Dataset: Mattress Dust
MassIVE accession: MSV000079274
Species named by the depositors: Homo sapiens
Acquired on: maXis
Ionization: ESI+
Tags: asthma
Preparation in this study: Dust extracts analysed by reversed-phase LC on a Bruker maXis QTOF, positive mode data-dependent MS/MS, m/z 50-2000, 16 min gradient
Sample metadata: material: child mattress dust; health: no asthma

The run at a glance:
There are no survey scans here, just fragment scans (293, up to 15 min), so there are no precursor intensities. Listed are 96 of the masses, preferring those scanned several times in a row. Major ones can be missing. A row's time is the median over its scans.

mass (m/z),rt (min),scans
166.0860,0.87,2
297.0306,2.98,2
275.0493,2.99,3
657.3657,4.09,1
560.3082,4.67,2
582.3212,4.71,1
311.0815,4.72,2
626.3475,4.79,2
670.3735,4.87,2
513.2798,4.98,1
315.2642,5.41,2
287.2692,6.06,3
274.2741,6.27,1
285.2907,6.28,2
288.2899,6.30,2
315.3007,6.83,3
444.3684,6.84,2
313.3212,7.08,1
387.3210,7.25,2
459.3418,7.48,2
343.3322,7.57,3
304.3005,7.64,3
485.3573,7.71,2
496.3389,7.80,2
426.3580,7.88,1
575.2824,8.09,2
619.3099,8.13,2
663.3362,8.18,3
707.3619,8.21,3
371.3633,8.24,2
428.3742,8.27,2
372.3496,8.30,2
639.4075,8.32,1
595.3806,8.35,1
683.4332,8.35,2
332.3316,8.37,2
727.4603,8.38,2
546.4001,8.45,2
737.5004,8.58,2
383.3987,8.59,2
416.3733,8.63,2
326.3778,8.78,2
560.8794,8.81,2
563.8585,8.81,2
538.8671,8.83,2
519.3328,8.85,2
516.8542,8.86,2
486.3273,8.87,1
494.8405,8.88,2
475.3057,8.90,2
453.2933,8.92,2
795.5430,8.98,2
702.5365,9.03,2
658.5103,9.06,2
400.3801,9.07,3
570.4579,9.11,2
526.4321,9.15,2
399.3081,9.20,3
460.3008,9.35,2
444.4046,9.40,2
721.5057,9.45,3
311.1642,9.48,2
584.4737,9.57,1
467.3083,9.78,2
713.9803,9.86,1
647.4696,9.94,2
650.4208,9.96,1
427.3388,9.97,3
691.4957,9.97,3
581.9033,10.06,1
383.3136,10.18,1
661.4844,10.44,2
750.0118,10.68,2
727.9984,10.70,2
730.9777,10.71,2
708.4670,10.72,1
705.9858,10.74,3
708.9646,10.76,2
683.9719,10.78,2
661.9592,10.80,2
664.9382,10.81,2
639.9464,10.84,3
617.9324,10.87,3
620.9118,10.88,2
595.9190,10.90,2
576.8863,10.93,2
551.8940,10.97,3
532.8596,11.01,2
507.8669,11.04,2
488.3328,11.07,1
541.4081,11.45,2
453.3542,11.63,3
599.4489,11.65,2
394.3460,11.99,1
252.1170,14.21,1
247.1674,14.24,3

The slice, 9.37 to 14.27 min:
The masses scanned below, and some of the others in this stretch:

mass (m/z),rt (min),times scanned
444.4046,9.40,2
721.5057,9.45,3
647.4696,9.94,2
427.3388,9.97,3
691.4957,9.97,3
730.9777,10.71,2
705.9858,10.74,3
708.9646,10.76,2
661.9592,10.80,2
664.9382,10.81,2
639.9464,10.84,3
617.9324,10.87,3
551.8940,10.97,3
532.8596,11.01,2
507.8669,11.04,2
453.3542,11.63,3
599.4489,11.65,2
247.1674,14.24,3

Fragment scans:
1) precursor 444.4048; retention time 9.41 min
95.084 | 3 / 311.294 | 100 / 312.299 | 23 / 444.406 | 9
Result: Ion formula probably C26H54NO4+.
Fragment ions:
  444.406 = C26H54NO4+ precursor
  311.294 = C20H39O2+ (C6H15NO2 lost)
Candidates for C26H54NO4 [M]+, with the chance of each:
  CCCCCCCCCCCCCCCCCC(=O)OCC[N+](C)(C)CCOCCO (in silico): 0.11
  something else: 0.89

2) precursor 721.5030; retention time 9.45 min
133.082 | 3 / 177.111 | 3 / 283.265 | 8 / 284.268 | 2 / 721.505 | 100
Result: Ion formula probably C36H74NaO12+. This ion alone may not settle the call.
Fragment ions:
  721.505 = C36H74NaO12+ precursor
  283.265 = C18H35O2+

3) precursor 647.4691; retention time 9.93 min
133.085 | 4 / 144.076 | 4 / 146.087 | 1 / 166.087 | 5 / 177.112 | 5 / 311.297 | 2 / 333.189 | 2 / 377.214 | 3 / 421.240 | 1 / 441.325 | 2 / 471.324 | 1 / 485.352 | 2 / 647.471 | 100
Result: Ion C33H68NaO10+, likely [M+Na]+ of C33H68O10; structure open.
Fragment ions:
  647.471 = C33H68NaO10+ precursor
  471.324 = C24H48NaO7+ (C9H20O3 lost)
  421.240 = C18H38NaO9+
  377.214 = C16H34NaO8+
  311.297 = C20H39O2+
  133.085 = C6H13O3+
Candidates for C33H68O10 [M+Na]+, with the chance of each:
  CCCCCCCCCCCCCCCOCCOCCOCCOCCOCCOCCOCCOCCOCCO: 0.39
  CCCCCCCCCCCCCOCCOCCOCCOCCOCCOCCOCCOCCOCCOCC: 0.12
  CCCCCCCCCCCCOCC(C)OCC(C)OCC(C)OCCOCCOCCOCCOCCOCCO: 0.05
  something else: 0.44

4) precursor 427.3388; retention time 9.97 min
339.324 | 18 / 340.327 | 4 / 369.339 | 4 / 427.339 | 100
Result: [M+Na]+ of C23H48O5; a weak lead is 2-[2-[2-(2-pentadecoxyethoxy)ethoxy]ethoxy]ethanol, CCCCCCCCCCCCCCCOCCOCCOCCOCCO or something close to it. Likely class: Organooxygen compounds. This ion alone may not settle the call.
Fragment ions:
  427.339 = C23H48NaO5+ precursor
  369.339 = C23H45O3+
  339.324 = C22H43O2+

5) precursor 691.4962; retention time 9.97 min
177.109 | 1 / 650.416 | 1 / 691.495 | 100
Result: Ion formula probably C35H72NaO11+. This ion alone may not settle the call.

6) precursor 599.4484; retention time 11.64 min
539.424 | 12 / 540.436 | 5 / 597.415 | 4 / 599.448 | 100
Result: Ion C32H64NaO8+, likely [M+Na]+ of C32H64O8; structure open. This ion alone may not settle the call.
Fragment ions:
  599.448 = C32H64NaO8+ precursor
  539.424 = C30H60NaO6+ (C2H4O2 lost)

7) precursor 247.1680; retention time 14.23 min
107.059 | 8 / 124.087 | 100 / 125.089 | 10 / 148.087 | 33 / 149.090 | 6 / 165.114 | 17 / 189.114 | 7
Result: Ion formula probably C12H19N6+.
Fragment ions:
  189.114 = C10H13N4+ (C2H6N2 lost)
  165.114 = C8H13N4+ (C4H6N2 lost)
  148.087 = C8H10N3+ (C4H9N3 lost)
  124.087 = C6H10N3+ (C6H9N3 lost)
  107.059 = C6H7N2+ (C6H12N4 lost)

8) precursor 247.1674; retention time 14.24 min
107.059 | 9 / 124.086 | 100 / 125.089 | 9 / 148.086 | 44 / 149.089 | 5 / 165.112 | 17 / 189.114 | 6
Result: Ion formula probably C12H19N6+.
Fragment ions:
  189.114 = C10H13N4+ (C2H6N2 lost)
  165.112 = C8H13N4+ (C4H6N2 lost)
  148.086 = C8H10N3+ (C4H9N3 lost)
  124.086 = C6H10N3+ (C6H9N3 lost)
  107.059 = C6H7N2+ (C6H12N4 lost)

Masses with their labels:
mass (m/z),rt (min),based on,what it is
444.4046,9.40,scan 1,tentatively C26H54NO4+
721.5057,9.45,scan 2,tentatively C36H74NaO12+
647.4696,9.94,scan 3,probably C33H68O10 [M+Na]+
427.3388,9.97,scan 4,"tentatively 2-[2-[2-(2-pentadecoxyethoxy)ethoxy]ethoxy]ethanol or an isomer, C23H48O5 [M+Na]+, usually a lab contaminant"
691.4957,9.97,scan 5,tentatively C35H72NaO11+
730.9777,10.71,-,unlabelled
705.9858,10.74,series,"probably an ethoxylated polymer, one of a series with steps of C2H4O"
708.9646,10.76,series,"probably an ethoxylated polymer, one of a series with steps of C2H4O"
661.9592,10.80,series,"probably an ethoxylated polymer, one of a series with steps of C2H4O"
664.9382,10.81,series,"probably an ethoxylated polymer, one of a series with steps of C2H4O"
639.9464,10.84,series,"probably an ethoxylated polymer, one of a series with steps of C2H4O"
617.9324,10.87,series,"probably an ethoxylated polymer, one of a series with steps of C2H4O"
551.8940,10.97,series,"probably an ethoxylated polymer, one of a series with steps of C2H4O"
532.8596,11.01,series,"probably an ethoxylated polymer, one of a series with steps of C2H4O"
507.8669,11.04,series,"probably an ethoxylated polymer, one of a series with steps of C2H4O"
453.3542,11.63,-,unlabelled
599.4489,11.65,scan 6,probably C32H64O8 [M+Na]+
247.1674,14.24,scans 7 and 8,tentatively C12H19N6+